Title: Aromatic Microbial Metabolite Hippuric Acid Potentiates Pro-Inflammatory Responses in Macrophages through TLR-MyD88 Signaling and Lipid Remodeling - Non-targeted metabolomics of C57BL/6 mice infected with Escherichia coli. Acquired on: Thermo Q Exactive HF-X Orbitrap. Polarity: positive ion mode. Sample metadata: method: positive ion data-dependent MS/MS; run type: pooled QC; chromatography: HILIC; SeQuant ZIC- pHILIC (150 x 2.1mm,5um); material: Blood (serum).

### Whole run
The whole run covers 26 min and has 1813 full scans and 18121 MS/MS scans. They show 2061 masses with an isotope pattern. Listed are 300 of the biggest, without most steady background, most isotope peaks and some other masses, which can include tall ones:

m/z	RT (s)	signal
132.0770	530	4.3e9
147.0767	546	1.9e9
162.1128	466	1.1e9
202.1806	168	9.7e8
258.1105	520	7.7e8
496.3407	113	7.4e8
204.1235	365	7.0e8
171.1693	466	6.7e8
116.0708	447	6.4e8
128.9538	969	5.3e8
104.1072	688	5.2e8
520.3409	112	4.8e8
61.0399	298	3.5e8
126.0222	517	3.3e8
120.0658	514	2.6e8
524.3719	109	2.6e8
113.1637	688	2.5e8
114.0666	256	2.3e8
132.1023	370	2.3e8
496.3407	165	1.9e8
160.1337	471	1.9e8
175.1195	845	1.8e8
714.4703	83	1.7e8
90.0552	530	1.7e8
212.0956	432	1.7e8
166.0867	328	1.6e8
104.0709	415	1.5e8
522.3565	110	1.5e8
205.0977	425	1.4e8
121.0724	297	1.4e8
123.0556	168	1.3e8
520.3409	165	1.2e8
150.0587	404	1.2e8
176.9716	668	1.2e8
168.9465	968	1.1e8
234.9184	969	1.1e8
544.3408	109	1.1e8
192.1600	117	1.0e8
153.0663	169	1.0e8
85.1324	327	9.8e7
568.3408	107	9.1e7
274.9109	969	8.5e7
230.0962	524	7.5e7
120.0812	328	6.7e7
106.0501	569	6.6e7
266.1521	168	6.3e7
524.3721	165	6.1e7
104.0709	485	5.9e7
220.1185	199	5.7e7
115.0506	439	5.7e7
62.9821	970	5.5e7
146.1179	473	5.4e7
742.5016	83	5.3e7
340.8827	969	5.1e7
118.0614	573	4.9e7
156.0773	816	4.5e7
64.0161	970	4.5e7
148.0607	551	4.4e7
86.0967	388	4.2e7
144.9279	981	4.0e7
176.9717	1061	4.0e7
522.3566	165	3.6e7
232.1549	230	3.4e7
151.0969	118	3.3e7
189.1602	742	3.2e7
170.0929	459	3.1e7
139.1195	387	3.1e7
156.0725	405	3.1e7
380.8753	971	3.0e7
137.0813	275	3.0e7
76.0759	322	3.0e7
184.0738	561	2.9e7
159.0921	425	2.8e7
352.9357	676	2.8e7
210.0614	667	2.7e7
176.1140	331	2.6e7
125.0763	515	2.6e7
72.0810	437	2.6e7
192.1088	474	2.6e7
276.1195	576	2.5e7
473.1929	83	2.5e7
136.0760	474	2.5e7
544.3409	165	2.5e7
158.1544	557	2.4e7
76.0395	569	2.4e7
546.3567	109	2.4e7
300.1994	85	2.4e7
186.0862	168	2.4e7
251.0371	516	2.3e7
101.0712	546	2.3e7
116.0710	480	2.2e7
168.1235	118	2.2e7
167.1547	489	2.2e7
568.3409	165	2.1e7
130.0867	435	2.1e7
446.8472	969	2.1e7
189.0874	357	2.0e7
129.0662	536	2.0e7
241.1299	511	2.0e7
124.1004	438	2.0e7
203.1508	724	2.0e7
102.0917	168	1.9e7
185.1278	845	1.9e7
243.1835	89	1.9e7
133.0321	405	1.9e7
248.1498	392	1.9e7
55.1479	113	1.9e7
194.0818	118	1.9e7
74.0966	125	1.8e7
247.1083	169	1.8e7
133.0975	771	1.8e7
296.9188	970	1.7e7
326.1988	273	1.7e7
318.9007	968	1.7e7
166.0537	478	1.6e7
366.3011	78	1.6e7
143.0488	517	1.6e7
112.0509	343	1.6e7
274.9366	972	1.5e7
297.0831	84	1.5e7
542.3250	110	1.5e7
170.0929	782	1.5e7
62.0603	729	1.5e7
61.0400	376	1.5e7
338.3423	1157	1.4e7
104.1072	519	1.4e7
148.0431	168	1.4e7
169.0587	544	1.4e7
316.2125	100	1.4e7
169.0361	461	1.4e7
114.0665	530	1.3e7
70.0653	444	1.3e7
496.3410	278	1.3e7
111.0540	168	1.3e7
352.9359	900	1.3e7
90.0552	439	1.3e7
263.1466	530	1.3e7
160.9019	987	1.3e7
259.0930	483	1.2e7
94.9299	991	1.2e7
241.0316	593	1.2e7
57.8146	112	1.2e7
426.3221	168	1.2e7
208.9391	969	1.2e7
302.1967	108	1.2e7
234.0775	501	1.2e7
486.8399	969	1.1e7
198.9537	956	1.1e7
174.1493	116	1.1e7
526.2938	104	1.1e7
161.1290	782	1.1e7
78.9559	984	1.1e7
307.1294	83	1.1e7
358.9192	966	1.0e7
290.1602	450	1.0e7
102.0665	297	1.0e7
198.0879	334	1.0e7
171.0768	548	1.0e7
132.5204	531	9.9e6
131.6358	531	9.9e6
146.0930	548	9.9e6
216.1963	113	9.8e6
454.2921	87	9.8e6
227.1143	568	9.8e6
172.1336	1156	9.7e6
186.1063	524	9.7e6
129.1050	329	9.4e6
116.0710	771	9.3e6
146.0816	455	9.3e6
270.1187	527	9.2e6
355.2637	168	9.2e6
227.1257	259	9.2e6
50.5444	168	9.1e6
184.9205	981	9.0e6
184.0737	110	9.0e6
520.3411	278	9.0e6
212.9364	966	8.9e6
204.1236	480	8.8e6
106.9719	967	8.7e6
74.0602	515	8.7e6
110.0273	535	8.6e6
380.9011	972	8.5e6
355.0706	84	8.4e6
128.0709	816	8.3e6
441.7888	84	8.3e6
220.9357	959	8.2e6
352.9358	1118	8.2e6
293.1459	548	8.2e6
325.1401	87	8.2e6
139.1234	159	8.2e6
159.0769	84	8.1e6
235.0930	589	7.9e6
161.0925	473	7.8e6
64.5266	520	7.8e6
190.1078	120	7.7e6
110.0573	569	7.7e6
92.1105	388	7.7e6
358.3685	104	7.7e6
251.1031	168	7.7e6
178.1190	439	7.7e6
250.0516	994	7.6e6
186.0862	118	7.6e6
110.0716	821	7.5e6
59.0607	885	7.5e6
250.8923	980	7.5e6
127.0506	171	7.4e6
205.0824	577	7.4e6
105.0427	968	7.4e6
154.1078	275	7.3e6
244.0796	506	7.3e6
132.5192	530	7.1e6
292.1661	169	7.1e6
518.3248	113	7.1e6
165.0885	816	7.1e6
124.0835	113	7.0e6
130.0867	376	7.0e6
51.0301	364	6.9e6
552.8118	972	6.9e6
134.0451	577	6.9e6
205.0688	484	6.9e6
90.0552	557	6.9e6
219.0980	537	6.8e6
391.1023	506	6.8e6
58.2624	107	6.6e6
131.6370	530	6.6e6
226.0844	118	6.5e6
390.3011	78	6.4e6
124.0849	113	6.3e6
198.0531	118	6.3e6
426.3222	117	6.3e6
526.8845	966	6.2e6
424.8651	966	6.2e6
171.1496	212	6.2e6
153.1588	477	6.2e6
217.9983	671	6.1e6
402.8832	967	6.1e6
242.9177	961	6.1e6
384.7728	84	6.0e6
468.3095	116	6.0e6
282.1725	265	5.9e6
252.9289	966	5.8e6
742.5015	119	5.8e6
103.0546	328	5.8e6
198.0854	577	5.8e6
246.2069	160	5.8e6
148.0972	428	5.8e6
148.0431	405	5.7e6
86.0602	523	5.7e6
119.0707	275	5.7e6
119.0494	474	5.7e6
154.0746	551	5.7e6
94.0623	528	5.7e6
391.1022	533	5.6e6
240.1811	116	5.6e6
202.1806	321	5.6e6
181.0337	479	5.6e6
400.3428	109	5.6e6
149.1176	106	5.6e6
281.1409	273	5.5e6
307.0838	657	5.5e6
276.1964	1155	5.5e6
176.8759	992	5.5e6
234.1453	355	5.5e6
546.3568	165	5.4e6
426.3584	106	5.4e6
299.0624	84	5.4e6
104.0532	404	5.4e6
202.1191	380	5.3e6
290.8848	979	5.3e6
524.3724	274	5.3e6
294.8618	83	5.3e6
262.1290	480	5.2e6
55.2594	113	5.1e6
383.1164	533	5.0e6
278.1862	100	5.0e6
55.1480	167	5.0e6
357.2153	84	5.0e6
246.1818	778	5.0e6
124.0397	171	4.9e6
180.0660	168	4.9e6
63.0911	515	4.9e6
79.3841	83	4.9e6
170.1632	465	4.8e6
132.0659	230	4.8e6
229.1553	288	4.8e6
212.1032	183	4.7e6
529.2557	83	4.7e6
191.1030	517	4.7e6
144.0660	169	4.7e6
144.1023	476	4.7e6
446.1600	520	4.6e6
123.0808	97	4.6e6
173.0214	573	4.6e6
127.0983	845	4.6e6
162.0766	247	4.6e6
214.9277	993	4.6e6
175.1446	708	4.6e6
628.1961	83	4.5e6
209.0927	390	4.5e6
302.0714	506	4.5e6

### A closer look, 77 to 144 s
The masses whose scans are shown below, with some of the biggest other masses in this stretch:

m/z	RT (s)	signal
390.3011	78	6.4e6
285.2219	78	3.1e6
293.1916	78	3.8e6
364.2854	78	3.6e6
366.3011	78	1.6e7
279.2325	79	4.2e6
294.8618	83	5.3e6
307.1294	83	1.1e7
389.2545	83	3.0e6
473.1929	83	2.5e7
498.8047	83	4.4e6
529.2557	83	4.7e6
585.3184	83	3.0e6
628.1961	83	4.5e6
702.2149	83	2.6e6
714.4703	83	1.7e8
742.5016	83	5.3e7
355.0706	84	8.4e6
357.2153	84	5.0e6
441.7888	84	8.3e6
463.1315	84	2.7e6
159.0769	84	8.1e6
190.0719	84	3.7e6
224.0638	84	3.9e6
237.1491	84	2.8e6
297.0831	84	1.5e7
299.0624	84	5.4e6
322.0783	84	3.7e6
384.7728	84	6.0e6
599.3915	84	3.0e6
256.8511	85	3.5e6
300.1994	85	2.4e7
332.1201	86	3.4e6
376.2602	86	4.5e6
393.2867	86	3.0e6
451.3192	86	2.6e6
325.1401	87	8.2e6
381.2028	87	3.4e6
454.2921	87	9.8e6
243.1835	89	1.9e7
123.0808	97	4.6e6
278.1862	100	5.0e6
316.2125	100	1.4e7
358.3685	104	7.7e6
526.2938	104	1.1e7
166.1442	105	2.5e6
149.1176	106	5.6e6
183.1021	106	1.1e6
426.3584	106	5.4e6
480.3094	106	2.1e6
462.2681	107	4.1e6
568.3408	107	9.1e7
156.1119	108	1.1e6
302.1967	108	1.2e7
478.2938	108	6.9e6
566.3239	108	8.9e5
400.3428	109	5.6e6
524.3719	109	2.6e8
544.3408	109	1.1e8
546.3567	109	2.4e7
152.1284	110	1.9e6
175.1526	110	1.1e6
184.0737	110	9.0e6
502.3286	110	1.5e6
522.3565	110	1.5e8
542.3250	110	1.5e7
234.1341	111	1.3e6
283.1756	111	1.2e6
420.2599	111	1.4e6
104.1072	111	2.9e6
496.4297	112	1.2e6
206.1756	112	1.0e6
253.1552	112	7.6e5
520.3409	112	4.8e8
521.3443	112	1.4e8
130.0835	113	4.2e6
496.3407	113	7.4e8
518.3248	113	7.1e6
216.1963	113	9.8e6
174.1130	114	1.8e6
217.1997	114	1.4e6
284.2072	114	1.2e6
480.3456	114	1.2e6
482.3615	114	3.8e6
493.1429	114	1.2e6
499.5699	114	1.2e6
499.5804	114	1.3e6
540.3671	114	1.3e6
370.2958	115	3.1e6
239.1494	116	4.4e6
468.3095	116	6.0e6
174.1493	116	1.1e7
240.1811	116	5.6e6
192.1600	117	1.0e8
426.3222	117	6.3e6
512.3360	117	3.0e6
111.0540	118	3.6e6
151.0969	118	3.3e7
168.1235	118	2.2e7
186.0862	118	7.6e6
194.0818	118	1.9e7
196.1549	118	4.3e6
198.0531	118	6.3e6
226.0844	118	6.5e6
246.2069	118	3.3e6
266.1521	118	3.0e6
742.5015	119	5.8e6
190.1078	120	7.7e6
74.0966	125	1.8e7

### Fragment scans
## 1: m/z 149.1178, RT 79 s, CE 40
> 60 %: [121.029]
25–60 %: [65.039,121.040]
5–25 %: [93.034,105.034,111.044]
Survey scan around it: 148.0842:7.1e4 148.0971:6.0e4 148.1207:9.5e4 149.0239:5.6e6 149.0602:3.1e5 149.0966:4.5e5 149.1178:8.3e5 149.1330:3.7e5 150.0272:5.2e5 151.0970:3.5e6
Best ion formula, uncertain: C7H17O3+. The spectrum may be mixed.

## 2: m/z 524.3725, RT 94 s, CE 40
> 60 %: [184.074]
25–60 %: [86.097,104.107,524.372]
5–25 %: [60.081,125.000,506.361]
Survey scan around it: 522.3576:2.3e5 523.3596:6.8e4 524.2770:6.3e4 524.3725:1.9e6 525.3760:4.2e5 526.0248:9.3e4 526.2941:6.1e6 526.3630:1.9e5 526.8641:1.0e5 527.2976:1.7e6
Level 3: LPC 18:0 | C26H54NO7P | [M+H]+.
Peaks: 60.081 = C3H10N+; 86.097 = C5H12N+; 104.107 = C5H14NO+; 125.000 = C2H6O4P+; 184.074 = C5H15NO4P+; 506.361 = C26H53NO6P+ (loss of H2O); 524.372 = C26H55NO7P+ precursor

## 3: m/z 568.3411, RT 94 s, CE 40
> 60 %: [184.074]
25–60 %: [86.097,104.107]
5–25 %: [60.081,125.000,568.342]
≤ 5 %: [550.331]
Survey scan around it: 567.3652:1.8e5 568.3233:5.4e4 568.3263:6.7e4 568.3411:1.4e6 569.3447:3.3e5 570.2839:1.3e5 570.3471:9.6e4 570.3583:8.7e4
LPC 22:6, C30H50NO7P, [M+H]+; lysophosphatidylcholine by its class-specific fragments. The chain is known only by its carbons and double bonds.
Peaks: 60.081 = C3H10N+; 86.097 = C5H12N+; 104.107 = C5H14NO+; 125.000 = C2H6O4P+; 184.074 = C5H15NO4P+; 550.331 = C30H49NO6P+ (loss of H2O); 568.342 = C30H51NO7P+ precursor

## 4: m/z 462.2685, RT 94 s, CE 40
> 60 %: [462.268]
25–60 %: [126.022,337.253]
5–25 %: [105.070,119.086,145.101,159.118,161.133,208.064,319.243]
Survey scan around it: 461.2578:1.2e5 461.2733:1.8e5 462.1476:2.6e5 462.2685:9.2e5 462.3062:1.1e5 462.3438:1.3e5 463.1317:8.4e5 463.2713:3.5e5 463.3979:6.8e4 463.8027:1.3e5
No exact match. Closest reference: (((3a,4b,7a)-3,4,7-trihydroxy-24-oxocholan-24-yl)amino)ethanesulfonic acid, CC(CCC(=O)NCCS(=O)(=O)O)C1CCC2C3C(O)CC4C(O)C(O)CCC4(C)C3CCC12C ([M+H-2H2O]+ 480.2778), shifted by -18.0106 (-H2O). That gives C26H40NO4S+. The formula is firmer than the structure.
Peaks: 105.070 = C8H9+; 119.086 = C9H11+; 126.022 = C2H8NO3S+; 145.101 = C11H13+; 159.118 = C12H15+; 161.133 = C12H17+; 208.064 = C7H14NO4S+; 319.243 = C24H31+; 337.253 = C24H33O+; 462.268 = C26H40NO4S+ precursor

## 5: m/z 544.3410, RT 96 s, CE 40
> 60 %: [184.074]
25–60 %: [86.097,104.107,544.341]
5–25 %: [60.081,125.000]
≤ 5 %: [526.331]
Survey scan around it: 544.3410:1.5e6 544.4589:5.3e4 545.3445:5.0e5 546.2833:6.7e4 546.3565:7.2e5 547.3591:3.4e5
Composition C26H52NNaO7P+; not identified further. Likely class: Glycerophospholipids. This ion alone may not settle the call.
Peaks: 60.081 = C3H10N+; 86.097 = C5H12N+; 104.107 = C5H14NO+; 544.341 = C26H52NNaO7P+ precursor

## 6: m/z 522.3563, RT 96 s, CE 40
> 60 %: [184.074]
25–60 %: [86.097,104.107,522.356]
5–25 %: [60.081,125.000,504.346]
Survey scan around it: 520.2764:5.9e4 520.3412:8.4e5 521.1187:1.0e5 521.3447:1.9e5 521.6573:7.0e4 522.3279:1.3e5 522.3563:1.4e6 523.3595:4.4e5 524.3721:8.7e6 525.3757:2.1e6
Lipid: LPC 18:1 (C26H52NO7P, [M+H]+). The chain is known only by its carbons and double bonds.
Peaks: 60.081 = C3H10N+; 86.097 = C5H12N+; 104.107 = C5H14NO+; 125.000 = C2H6O4P+; 184.074 = C5H15NO4P+; 504.346 = C26H51NO6P+ (loss of H2O); 522.356 = C26H53NO7P+ precursor

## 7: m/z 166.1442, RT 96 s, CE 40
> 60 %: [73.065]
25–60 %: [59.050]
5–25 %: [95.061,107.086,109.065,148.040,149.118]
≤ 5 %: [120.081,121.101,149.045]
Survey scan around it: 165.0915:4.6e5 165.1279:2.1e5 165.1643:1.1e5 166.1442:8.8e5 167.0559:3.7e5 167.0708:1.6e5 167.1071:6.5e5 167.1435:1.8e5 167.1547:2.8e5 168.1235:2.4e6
C7H20NO3+; most likely C7H16O3 as [M+NH4]+. No structure assigned.
Possible structures for C7H16O3 [M+NH4]+ (probability): 1-(1-methoxypropan-2-yloxy)propan-2-ol, COCC(C)OCC(C)O, p=0.09; 1-(2-methoxypropoxy)propan-2-ol, COC(C)COCC(C)O, p=0.04; 2-(1-methoxypropan-2-yloxy)propan-1-ol, COCC(C)OC(C)CO, p=0.04; 1-ethoxy-2-(2-methoxyethoxy)ethane, CCOCCOCCOC, p=0.03; none of these, p=0.80
Peaks: 59.050 = C3H7O+; 73.065 = C4H9O+; 149.118 = C7H17O3+ (loss of NH3)

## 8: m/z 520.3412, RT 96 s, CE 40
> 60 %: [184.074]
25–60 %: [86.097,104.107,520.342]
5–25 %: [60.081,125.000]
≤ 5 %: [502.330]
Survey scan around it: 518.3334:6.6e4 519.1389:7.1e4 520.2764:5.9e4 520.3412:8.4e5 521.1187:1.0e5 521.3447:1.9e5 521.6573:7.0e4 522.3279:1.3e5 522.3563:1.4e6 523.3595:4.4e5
Level 3: LPC 18:2 | C26H50NO7P | [M+H]+.
Peaks: 60.081 = C3H10N+; 86.097 = C5H12N+; 104.107 = C5H14NO+; 125.000 = C2H6O4P+; 184.074 = C5H15NO4P+; 502.330 = C26H49NO6P+ (loss of H2O); 520.342 = C26H51NO7P+ precursor

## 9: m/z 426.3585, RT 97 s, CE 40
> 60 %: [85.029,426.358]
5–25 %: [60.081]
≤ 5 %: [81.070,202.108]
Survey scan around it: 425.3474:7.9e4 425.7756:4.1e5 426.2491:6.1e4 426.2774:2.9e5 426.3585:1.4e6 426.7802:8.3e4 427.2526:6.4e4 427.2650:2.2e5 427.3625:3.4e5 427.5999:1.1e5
Composition C25H48NO4+; not identified further.
Peaks: 60.081 = C3H10N+; 81.070 = C6H9+; 85.029 = C4H5O2+; 202.108 = C9H16NO4+; 426.358 = C25H48NO4+ precursor

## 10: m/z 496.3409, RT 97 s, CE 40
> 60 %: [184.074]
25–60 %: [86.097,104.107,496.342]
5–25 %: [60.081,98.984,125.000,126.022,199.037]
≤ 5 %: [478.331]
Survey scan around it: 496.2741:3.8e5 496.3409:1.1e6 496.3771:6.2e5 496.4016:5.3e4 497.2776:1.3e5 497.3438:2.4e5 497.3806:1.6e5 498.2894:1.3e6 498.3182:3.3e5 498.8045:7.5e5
Lipid: LPC 16:0 (C24H50NO7P, [M+H]+). The spectrum gives chain length, not branching or attachment site.
Peaks: 60.081 = C3H10N+; 86.097 = C5H12N+; 98.984 = H4O4P+; 104.107 = C5H14NO+; 125.000 = C2H6O4P+; 184.074 = C5H15NO4P+; 199.037 = C5H12O6P+; 478.331 = C24H49NO6P+ (loss of H2O); 496.342 = C24H51NO7P+ precursor

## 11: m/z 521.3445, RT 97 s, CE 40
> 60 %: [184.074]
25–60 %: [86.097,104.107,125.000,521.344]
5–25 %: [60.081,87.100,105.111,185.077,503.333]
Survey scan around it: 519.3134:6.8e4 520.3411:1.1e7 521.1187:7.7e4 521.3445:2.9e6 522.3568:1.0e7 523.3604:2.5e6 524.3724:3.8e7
C26H51NO7P+; most likely C26H50NO7P as [M+H]+. No structure assigned. The selected precursor is its M+1 isotope peak.

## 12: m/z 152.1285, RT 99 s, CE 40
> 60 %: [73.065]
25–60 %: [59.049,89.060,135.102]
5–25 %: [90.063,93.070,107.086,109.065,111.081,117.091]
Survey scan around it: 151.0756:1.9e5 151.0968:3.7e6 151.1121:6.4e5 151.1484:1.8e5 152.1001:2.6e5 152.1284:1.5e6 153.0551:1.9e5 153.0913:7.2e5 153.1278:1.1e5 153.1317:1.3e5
[M+NH4]+ of C6H14O3; best candidate, uncertain: 2-(2-Ethoxyethoxy)ethanol, CCOCCOCCO. A better scan would help confirm this.
Possible structures for C6H14O3 [M+NH4]+ (probability): 2-(2-Ethoxyethoxy)ethanol, CCOCCOCCO, p=0.61; none of these, p=0.39
Peaks: 59.049 = C3H7O+; 73.065 = C4H9O+; 89.060 = C4H9O2+; 117.091 = C6H13O2+ (loss of H2O + NH3); 135.102 = C6H15O3+ (loss of NH3)

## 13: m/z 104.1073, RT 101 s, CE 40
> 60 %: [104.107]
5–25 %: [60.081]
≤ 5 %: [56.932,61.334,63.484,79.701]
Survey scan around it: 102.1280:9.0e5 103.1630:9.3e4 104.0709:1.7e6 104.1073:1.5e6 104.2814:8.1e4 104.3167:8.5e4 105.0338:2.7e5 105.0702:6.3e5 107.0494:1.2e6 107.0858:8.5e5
Likely Choline, C[N+](C)(C)CCO (C5H14NO, [M]+). Likely class: Organonitrogen compounds. A better scan would help confirm this. The spectrum may be mixed.
Possible structures for C5H14NO [M]+ (probability): Choline, C[N+](C)(C)CCO, p=0.87; none of these, p=0.13
Peaks: 60.081 = C3H10N+ protonated trimethylamine; 104.107 = C5H14NO+ precursor

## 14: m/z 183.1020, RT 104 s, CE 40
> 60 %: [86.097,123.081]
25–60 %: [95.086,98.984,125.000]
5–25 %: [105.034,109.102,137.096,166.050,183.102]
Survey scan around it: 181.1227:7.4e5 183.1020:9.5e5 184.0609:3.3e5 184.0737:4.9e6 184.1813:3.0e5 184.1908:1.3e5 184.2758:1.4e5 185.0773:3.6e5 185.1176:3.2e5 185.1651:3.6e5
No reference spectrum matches. Formula: undetermined. Neutral losses: CH2O2 to 137.096, C2H4O2 to 123.081, C2H2O3 to 109.102. Small ions: 137.096 C9H13O+, 123.081 C8H11O+, 109.102 C8H13+, 95.086 C7H11+.

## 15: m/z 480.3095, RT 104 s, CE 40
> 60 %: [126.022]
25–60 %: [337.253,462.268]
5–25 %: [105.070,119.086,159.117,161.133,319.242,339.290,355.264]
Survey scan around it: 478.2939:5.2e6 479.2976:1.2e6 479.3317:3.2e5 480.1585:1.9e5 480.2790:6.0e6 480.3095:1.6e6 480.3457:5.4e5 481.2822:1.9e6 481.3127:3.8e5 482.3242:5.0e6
Best ion formula, uncertain: C23H47NO7P+. The spectrum may be mixed.
Peaks: 105.070 = C8H9+; 119.086 = C9H11+; 159.117 = C12H15+; 161.133 = C12H17+; 339.290 = C21H39O3+

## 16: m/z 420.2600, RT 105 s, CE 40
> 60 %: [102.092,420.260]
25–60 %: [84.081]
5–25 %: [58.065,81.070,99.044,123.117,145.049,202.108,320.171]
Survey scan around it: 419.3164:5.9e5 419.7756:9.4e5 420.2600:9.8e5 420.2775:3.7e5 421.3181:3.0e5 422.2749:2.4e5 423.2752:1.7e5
C20H38NO8+; most likely C20H37NO8 as [M+H]+. No structure assigned. The spectrum may be mixed.
Peaks: 58.065 = C3H8N+; 81.070 = C6H9+; 84.081 = C5H10N+; 99.044 = C5H7O2+; 102.092 = C5H12NO+; 123.117 = C9H15+; 145.049 = C6H9O4+; 202.108 = C9H16NO4+; 320.171 = C14H26NO7+; 420.260 = C20H38NO8+ precursor

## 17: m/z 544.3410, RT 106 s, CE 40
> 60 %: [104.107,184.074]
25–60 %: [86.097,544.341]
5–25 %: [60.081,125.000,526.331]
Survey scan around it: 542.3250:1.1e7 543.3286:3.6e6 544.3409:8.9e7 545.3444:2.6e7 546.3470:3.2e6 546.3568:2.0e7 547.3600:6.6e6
A weak lead: LPC 20:4, C28H50NO7P, [M+H]+.
Peaks: 60.081 = C3H10N+; 86.097 = C5H12N+; 104.107 = C5H14NO+; 125.000 = C2H6O4P+; 184.074 = C5H15NO4P+; 526.331 = C28H49NO6P+ (loss of H2O); 544.341 = C28H51NO7P+ precursor

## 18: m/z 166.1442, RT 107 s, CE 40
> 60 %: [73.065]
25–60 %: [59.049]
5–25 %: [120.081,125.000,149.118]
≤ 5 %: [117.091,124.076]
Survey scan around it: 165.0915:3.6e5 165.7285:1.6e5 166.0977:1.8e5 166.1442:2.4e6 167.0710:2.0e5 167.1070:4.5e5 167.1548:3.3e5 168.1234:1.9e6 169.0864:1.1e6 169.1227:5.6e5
C7H20NO3+; most likely C7H16O3 as [M+NH4]+. No structure assigned.
Possible structures for C7H16O3 [M+NH4]+ (probability): 1-(1-methoxypropan-2-yloxy)propan-2-ol, COCC(C)OCC(C)O, p=0.09; 1-(2-methoxypropoxy)propan-2-ol, COC(C)COCC(C)O, p=0.04; 2-(1-methoxypropan-2-yloxy)propan-1-ol, COCC(C)OC(C)CO, p=0.04; 1-ethoxy-2-(2-methoxyethoxy)ethane, CCOCCOCCOC, p=0.03; none of these, p=0.80
Peaks: 59.049 = C3H7O+; 73.065 = C4H9O+; 117.091 = C6H13O2+; 149.118 = C7H17O3+ (loss of NH3)

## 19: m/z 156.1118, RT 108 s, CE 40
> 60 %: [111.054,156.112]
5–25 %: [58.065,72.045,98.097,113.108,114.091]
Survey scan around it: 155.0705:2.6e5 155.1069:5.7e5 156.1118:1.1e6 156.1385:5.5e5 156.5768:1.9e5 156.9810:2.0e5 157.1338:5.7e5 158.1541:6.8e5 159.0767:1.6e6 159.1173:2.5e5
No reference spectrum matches. Formula: undetermined. Neutral losses: C2H7N to 111.054. Small ions: 114.091 C6H12NO+, 113.108 C6H13N2+, 98.097 C6H12N+, 72.045 C3H6NO+, 58.065 C3H8N+.

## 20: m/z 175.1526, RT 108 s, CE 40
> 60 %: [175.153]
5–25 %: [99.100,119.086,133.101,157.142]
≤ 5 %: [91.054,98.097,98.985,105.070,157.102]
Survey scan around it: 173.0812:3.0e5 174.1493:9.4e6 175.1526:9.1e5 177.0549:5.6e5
Composition C9H20NO2+; not identified further. The selected precursor is its M+1 isotope peak.

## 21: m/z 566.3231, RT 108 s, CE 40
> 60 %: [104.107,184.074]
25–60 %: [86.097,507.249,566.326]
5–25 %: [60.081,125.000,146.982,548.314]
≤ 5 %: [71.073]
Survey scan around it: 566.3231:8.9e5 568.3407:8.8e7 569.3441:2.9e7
Comes out with scan 17, and together they fit one molecule, C28H50NO7P, as [M+H]+ there and [M+Na]+ here. The ion is then C28H50NNaO7P+.
Peaks: 60.081 = C3H10N+; 86.097 = C5H12N+; 104.107 = C5H14NO+; 146.982 = C2H5NaO4P+; 507.249 = C25H41NaO7P+ (loss of C3H9N); 548.314 = C28H48NNaO6P+ (loss of H2O); 566.326 = C28H50NNaO7P+ precursor

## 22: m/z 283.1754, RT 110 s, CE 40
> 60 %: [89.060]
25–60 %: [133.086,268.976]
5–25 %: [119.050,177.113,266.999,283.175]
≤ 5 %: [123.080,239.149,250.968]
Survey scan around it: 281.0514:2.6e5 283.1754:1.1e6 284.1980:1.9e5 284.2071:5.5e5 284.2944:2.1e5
[M+H]+ of C12H26O7; best candidate, uncertain: Hexaethylene glycol, OCCOCCOCCOCCOCCOCCO.
Possible structures for C12H26O7 [M+H]+ (probability): Hexaethylene glycol, OCCOCCOCCOCCOCCOCCO, p=0.58; none of these, p=0.42
Peaks: 89.060 = C4H9O2+; 119.050 = C8H7O+; 123.080 = C8H11O+; 133.086 = C6H13O3+; 177.113 = C8H17O4+; 239.149 = C10H23O6+ (loss of C2H4O); 283.175 = C12H27O7+ precursor

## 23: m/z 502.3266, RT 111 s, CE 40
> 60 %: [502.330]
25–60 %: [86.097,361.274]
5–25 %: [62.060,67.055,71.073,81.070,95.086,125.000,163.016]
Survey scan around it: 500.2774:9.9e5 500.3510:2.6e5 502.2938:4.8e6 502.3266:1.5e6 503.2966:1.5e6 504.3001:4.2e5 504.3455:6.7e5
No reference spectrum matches. Ranked ion formulas (unconfirmed): C24H50NNaO6P+ 0.31. Small ions: 95.086 C7H11+, 86.097 C5H12N+, 81.070 C6H9+, 67.055 C5H7+, 62.060 C2H8NO+. The spectrum may be mixed.

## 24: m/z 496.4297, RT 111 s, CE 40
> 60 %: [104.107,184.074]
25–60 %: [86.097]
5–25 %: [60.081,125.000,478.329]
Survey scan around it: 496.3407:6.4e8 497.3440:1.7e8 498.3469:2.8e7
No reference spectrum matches. Formula: undetermined. Small ions: 104.107 C5H14NO+, 86.097 C5H12N+, 60.081 C3H10N+. The spectrum may be mixed.

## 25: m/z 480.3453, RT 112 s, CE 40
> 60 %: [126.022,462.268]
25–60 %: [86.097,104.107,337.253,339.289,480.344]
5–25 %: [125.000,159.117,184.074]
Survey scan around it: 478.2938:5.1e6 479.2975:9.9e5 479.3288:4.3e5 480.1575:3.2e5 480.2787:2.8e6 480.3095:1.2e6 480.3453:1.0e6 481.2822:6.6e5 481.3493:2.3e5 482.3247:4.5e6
Best ion formula, uncertain: C24H51NO6P+. The spectrum may be mixed.
Peaks: 86.097 = C5H12N+; 104.107 = C5H14NO+; 125.000 = C2H6O4P+; 159.117 = C12H15+; 184.074 = C5H15NO4P+; 339.289 = C21H39O3+; 480.344 = C24H51NO6P+ precursor

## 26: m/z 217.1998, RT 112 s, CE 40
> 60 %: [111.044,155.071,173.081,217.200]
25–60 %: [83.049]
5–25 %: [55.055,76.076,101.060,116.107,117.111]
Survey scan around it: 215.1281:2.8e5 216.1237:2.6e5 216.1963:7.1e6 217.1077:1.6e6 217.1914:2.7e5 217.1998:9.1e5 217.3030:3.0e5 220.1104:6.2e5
Composition C12H26NO2+; not identified further. The selected precursor is its M+1 isotope peak. The spectrum may be mixed.

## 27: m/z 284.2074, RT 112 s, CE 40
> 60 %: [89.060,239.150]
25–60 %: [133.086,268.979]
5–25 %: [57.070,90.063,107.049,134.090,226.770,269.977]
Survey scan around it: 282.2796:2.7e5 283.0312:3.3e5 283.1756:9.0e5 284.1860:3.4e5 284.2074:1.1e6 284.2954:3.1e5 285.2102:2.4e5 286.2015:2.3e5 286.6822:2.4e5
C12H30NO6+; most likely C12H26O6 as [M+NH4]+. No structure assigned. A better scan would help confirm this.
Possible structures for C12H26O6 [M+NH4]+ (probability): 3,6,9,12,15-Pentaoxaheptadecan-1-ol, CCOCCOCCOCCOCCOCCO, p=0.49; none of these, p=0.51
Peaks: 57.070 = C4H9+; 89.060 = C4H9O2+; 107.049 = C7H7O+; 133.086 = C6H13O3+; 239.150 = C10H23O6+ (loss of C2H7N)

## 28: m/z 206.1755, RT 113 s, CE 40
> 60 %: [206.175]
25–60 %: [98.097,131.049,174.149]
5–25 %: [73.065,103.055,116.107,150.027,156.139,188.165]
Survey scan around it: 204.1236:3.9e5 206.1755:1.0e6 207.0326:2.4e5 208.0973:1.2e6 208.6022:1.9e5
Composition C10H24NO3+; not identified further. This ion alone may not settle the call.
Peaks: 73.065 = C4H9O+; 98.097 = C6H12N+; 116.107 = C6H14NO+ (loss of C4H10O2); 156.139 = C9H18NO+; 174.149 = C9H20NO2+ (loss of CH4O); 188.165 = C10H22NO2+ (loss of H2O); 206.175 = C10H24NO3+ precursor

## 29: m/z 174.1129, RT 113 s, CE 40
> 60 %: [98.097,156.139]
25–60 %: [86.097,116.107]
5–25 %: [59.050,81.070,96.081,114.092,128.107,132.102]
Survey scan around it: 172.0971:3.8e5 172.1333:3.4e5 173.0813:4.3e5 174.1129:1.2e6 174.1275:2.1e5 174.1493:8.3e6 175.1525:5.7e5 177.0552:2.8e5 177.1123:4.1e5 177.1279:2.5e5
C8H16NO3+; most likely C8H15NO3 as [M+H]+. No structure assigned. The spectrum may be mixed.
Possible structures for C8H15NO3 [M+H]+ (probability): N-acetyl-l-leucine, CC(=O)NC(CC(C)C)C(=O)O, p=0.10; none of these, p=0.90
Peaks: 59.050 = C3H7O+; 81.070 = C6H9+ (loss of C2H7NO3); 86.097 = C5H12N+ (loss of C3H4O3); 96.081 = C6H10N+ (loss of C2H6O3); 98.097 = C6H12N+ (loss of C2H4O3); 114.092 = C6H12NO+ (loss of C2H4O2); 116.107 = C6H14NO+ (loss of C2H2O2); 128.107 = C7H14NO+ (loss of CH2O2); 132.102 = C6H14NO2+ (loss of C2H2O)

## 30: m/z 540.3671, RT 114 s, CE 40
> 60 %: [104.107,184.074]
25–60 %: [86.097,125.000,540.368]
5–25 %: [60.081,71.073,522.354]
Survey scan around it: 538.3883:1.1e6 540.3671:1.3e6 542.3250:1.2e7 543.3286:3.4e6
C26H55NO8P+; most likely C26H54NO8P as [M+H]+. No structure assigned.
Peaks: 60.081 = C3H10N+; 86.097 = C5H12N+; 104.107 = C5H14NO+; 125.000 = C2H6O4P+; 184.074 = C5H15NO4P+; 540.368 = C26H55NO8P+ precursor

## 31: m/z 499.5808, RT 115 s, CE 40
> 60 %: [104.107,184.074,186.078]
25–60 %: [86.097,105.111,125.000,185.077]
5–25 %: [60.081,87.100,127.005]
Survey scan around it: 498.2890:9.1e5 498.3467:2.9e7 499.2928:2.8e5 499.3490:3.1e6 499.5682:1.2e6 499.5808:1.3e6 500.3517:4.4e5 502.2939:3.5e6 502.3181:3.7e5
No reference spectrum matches. Formula: undetermined. Small ions: 104.107 C5H14NO+, 86.097 C5H12N+, 60.081 C3H10N+. The spectrum may be mixed.

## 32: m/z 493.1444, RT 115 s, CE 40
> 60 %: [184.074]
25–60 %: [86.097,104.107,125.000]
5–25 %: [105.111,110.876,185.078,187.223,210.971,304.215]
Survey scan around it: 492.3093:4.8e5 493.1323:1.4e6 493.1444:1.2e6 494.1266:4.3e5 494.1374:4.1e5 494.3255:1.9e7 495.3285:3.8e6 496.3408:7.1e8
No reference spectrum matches. Formula: undetermined. Small ions: 104.107 C5H14NO+, 86.097 C5H12N+. The spectrum may be mixed.

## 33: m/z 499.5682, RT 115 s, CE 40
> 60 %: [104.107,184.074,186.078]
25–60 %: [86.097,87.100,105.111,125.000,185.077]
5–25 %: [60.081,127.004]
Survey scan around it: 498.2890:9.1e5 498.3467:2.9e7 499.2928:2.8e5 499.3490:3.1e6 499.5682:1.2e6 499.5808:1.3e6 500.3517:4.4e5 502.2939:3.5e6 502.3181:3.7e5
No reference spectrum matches. Formula: undetermined. Small ions: 104.107 C5H14NO+, 86.097 C5H12N+, 60.081 C3H10N+. The spectrum may be mixed.

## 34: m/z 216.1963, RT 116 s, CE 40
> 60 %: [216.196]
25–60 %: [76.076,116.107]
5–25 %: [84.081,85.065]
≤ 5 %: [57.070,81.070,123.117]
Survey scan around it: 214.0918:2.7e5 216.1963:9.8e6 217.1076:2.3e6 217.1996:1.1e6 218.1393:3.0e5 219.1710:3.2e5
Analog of 4-Hydroxy-1-(2-hydroxyethyl)-2,2,6,6-tetramethylpiperidine (CC1(C)CC(O)CC(C)(C)N1CCO); mass difference +14.0157, +CH2. Likely C12H25NO2, observed as [M+H]+. Probably one more CH2 (methylated form or homolog); the site is not known. Treat the relationship as a lead only.
Peaks: 57.070 = C4H9+; 76.076 = C3H10NO+; 81.070 = C6H9+; 84.081 = C5H10N+; 85.065 = C5H9O+; 116.107 = C6H14NO+; 123.117 = C9H15+; 216.196 = C12H26NO2+ precursor

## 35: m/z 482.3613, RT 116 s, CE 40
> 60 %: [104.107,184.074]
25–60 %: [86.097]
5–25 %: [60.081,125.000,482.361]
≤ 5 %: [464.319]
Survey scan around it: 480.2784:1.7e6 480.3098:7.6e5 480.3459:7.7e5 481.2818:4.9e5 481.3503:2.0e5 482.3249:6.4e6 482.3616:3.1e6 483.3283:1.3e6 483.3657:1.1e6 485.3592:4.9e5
C24H53NO6P+; most likely C24H52NO6P as [M+H]+. No structure assigned. The spectrum may be mixed.
Peaks: 60.081 = C3H10N+; 86.097 = C5H12N+; 104.107 = C5H14NO+; 125.000 = C2H6O4P+; 184.074 = C5H15NO4P+; 482.361 = C24H53NO6P+ precursor

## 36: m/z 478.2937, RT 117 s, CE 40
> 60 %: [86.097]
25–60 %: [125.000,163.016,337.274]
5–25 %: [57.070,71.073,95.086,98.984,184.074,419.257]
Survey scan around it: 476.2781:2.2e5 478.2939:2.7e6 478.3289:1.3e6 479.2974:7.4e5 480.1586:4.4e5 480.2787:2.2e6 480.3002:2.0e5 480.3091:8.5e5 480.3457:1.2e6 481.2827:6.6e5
Best ion formula, uncertain: C23H45NO7P+. Likely class: Glycerophospholipids.
Peaks: 57.070 = C4H9+; 86.097 = C5H12N+; 95.086 = C7H11+; 98.984 = H4O4P+; 125.000 = C2H6O4P+; 163.016 = C5H8O4P+; 184.074 = C5H15NO4P+; 337.274 = C21H37O3+; 419.257 = C21H40O6P+ (loss of C2H5NO)

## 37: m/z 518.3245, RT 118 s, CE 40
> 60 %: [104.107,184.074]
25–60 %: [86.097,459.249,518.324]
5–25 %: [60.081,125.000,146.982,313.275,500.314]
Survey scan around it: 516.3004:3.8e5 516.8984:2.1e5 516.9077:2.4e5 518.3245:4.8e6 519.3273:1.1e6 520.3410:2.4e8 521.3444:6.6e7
Probably LPC 16:0, C24H50NO7P, as [M+Na]+. This ion alone may not settle the call.
Peaks: 60.081 = C3H10N+; 86.097 = C5H12N+; 104.107 = C5H14NO+; 146.982 = C2H5NaO4P+; 313.275 = C19H37O3+; 459.249 = C21H41NaO7P+ (loss of C3H9N); 500.314 = C24H48NNaO6P+ (loss of H2O); 518.324 = C24H50NNaO7P+ precursor

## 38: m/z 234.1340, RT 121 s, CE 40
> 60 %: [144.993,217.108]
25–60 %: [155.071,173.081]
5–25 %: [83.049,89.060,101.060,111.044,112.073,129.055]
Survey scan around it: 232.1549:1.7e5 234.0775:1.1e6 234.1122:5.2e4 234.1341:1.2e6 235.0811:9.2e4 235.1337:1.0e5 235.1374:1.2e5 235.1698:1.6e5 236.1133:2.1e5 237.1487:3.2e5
Likely Lactone G (AA-DEG), O=C1CCCCC(=O)OCCOCCO1 or a close isomer (C10H16O5, [M+NH4]+).
Possible structures for C10H16O5 [M+NH4]+ (probability): Lactone G (AA-DEG), O=C1CCCCC(=O)OCCOCCO1, p=0.39; 9,10-dimethyl-1,4,7-trioxacycloundecane-8,11-dione, CC1C(=O)OCCOCCOC(=O)C1C, p=0.03; none of these, p=0.58
Peaks: 83.049 = C5H7O+; 89.060 = C4H9O2+; 101.060 = C5H9O2+; 111.044 = C6H7O2+; 129.055 = C6H9O3+; 155.071 = C8H11O3+; 173.081 = C8H13O4+ (loss of C2H7NO); 217.108 = C10H17O5+ (loss of NH3)

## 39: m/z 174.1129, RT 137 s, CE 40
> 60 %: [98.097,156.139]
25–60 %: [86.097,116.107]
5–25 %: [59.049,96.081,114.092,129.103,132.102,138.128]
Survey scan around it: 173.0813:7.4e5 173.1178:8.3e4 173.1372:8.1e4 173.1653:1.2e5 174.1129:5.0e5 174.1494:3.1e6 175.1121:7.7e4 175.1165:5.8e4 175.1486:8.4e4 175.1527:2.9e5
C8H16NO3+; most likely C8H15NO3 as [M+H]+. No structure assigned. The spectrum may be mixed.
Possible structures for C8H15NO3 [M+H]+ (probability): N-acetyl-l-leucine, CC(=O)NC(CC(C)C)C(=O)O, p=0.10; none of these, p=0.90
Peaks: 59.049 = C3H7O+; 86.097 = C5H12N+ (loss of C3H4O3); 96.081 = C6H10N+ (loss of C2H6O3); 98.097 = C6H12N+ (loss of C2H4O3); 114.092 = C6H12NO+ (loss of C2H4O2); 116.107 = C6H14NO+ (loss of C2H2O2); 132.102 = C6H14NO2+ (loss of C2H2O)

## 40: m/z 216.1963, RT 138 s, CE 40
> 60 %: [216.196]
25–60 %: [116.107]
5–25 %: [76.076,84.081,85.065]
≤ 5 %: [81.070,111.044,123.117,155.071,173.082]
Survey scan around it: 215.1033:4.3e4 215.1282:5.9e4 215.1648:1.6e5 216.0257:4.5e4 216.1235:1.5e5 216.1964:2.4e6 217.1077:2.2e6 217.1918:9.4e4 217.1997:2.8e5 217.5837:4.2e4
Level 3: related to the [M+H]+ ion of 4-Hydroxy-1-(2-hydroxyethyl)-2,2,6,6-tetramethylpiperidine, CC1(C)CC(O)CC(C)(C)N1CCO, with +CH2 (+14.0157 Da). Likely C12H25NO2, observed as [M+H]+. Suggests one more CH2 (methylated form or homolog). Treat the relationship as a lead only.
Peaks: 76.076 = C3H10NO+; 81.070 = C6H9+; 84.081 = C5H10N+; 85.065 = C5H9O+; 116.107 = C6H14NO+; 123.117 = C9H15+; 216.196 = C12H26NO2+ precursor

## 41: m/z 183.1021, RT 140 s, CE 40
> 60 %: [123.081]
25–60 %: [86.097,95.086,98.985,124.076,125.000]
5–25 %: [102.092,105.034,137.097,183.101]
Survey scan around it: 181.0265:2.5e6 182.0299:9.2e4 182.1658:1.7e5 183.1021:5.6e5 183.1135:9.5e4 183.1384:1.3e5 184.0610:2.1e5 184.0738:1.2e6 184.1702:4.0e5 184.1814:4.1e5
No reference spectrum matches. Formula: undetermined. Neutral losses: CH2O2 to 137.097, C2H4O2 to 123.081. Small ions: 137.097 C9H13O+, 124.076 C7H10NO+, 123.081 C8H11O+, 102.092 C5H12NO+, 95.086 C7H11+.

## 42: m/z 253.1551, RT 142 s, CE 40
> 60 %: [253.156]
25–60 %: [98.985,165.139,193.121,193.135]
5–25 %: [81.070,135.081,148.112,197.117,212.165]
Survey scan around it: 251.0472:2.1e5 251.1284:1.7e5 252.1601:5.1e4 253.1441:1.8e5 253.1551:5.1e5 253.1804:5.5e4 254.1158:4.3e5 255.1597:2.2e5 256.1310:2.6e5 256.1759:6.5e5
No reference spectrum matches. Formula: undetermined. Neutral losses: C2H4O2 to 193.135. Small ions: 165.139 C10H17N2+, 148.112 C10H14N+, 135.081 C9H11O+, 81.070 C6H9+.

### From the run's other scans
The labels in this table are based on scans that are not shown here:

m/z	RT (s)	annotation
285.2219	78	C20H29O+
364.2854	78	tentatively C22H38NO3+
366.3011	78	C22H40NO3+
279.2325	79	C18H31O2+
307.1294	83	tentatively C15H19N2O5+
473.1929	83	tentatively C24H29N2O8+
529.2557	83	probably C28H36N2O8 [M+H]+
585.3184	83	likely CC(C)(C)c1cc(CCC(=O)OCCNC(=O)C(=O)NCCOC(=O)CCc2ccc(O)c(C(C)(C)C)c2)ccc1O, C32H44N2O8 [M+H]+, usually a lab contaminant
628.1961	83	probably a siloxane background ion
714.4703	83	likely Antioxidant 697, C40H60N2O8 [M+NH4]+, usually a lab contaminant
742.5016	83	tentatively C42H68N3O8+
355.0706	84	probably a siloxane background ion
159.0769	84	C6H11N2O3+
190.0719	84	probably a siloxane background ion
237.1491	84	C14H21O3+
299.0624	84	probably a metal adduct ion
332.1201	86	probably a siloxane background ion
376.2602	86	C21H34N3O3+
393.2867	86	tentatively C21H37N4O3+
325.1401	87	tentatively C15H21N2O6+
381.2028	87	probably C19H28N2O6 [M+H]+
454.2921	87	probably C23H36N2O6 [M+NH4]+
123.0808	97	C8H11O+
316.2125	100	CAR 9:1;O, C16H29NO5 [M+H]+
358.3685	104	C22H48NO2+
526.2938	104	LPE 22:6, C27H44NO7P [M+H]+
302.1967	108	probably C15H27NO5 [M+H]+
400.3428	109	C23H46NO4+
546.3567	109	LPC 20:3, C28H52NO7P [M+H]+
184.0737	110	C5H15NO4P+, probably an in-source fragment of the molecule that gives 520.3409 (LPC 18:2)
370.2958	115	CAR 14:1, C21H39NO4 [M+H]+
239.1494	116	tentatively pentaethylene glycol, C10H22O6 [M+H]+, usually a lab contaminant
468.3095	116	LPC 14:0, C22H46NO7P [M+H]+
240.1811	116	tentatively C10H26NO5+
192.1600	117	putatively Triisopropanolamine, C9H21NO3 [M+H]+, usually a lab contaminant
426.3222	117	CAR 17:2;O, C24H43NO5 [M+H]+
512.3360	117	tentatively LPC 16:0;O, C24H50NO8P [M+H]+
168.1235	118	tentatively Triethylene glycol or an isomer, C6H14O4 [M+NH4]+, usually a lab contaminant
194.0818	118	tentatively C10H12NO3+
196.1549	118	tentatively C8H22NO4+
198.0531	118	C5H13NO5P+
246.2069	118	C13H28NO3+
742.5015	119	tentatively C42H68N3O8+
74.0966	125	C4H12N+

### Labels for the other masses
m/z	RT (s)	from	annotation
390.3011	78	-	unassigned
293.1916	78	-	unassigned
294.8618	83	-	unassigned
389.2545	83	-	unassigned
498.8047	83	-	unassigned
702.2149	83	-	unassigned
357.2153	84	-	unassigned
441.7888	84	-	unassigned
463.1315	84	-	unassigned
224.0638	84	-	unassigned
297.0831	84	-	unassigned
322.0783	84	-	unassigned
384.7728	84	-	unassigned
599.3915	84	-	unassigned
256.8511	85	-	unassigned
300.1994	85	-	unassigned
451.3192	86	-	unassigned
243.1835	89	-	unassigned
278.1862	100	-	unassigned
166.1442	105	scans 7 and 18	probably C7H16O3 [M+NH4]+
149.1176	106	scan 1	tentatively C7H17O3+ (the spectrum may be mixed)
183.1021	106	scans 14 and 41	unassigned
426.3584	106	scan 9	C25H48NO4+
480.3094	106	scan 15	tentatively C23H47NO7P+ (the spectrum may be mixed)
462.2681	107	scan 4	C26H40NO4S+
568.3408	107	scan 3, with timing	LPC 22:6, C30H50NO7P [M+H]+, though it may just be [M+Na]+ of the molecule that gives 546.3567 (LPC 20:3)
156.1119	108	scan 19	unassigned
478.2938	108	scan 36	tentatively C23H45NO7P+
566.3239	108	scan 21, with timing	probably [M+Na]+ of the molecule that gives 544.3408 (tentatively LPC 20:4)
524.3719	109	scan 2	LPC 18:0, C26H54NO7P [M+H]+
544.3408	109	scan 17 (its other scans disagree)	tentatively LPC 20:4, C28H50NO7P [M+H]+
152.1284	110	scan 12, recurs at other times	tentatively 2-(2-Ethoxyethoxy)ethanol, C6H14O3 [M+NH4]+, usually a lab contaminant (perhaps background, or a peak's tail)
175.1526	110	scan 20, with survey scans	probably an isotope peak of 174.1493
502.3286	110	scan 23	unassigned
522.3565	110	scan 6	LPC 18:1, C26H52NO7P [M+H]+
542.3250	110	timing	probably [M+Na]+ of the molecule that gives 520.3409 (LPC 18:2)
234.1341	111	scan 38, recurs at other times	likely Lactone G (AA-DEG) or an isomer, C10H16O5 [M+NH4]+, usually a lab contaminant (perhaps background, or a peak's tail)
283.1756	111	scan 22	tentatively Hexaethylene glycol, C12H26O7 [M+H]+, usually a lab contaminant
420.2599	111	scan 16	probably C20H37NO8 [M+H]+ (the spectrum may be mixed)
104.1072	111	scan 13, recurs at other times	likely Choline, C5H14NO [M]+ (the spectrum may be mixed) (perhaps background, or a peak's tail)
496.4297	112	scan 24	unassigned
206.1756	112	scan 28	probably C10H24NO3+
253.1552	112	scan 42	unassigned
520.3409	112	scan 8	LPC 18:2, C26H50NO7P [M+H]+
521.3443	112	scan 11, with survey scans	probably an isotope peak of 520.3409
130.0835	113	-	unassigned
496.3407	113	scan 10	LPC 16:0, C24H50NO7P [M+H]+
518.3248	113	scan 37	likely LPC 16:0, C24H50NO7P [M+Na]+
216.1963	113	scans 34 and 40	probably C12H25NO2 [M+H]+
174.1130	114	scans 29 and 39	probably C8H15NO3 [M+H]+ (the spectrum may be mixed)
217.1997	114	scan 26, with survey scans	probably an isotope peak of 216.1963
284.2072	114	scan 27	probably C12H26O6 [M+NH4]+
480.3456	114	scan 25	tentatively C24H51NO6P+ (the spectrum may be mixed)
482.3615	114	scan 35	probably C24H52NO6P [M+H]+ (the spectrum may be mixed)
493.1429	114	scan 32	unassigned
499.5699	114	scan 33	unassigned
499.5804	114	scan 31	unassigned
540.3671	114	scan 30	probably C26H54NO8P [M+H]+
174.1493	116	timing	probably [M+H-H2O]+ of the molecule that gives 192.1600 (putatively Triisopropanolamine), usually a lab contaminant
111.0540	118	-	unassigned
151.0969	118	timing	probably [M+H]+ of the molecule that gives 168.1235 (tentatively Triethylene glycol or an isomer), usually a lab contaminant
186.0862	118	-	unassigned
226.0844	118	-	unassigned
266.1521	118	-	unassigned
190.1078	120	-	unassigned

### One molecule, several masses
- At 109 s, 2 masses probably come from one molecule, tentatively LPC 20:4 (C28H50NO7P): 544.3408 [M+H]+ and 566.3239 [M+Na]+.
- At 112 s, 3 masses probably come from one molecule, LPC 18:2 (C26H50NO7P): 520.3409 [M+H]+, 542.3250 [M+Na]+ and 184.0737 fragment.
- At 117 s, 2 masses probably come from one molecule, putatively Triisopropanolamine (C9H21NO3), usually a lab contaminant: 192.1600 [M+H]+ and 174.1493 [M+H-H2O]+.
- At 118 s, 2 masses probably come from one molecule, tentatively Triethylene glycol or an isomer (C6H14O4), usually a lab contaminant: 168.1235 [M+NH4]+ and 151.0969 [M+H]+.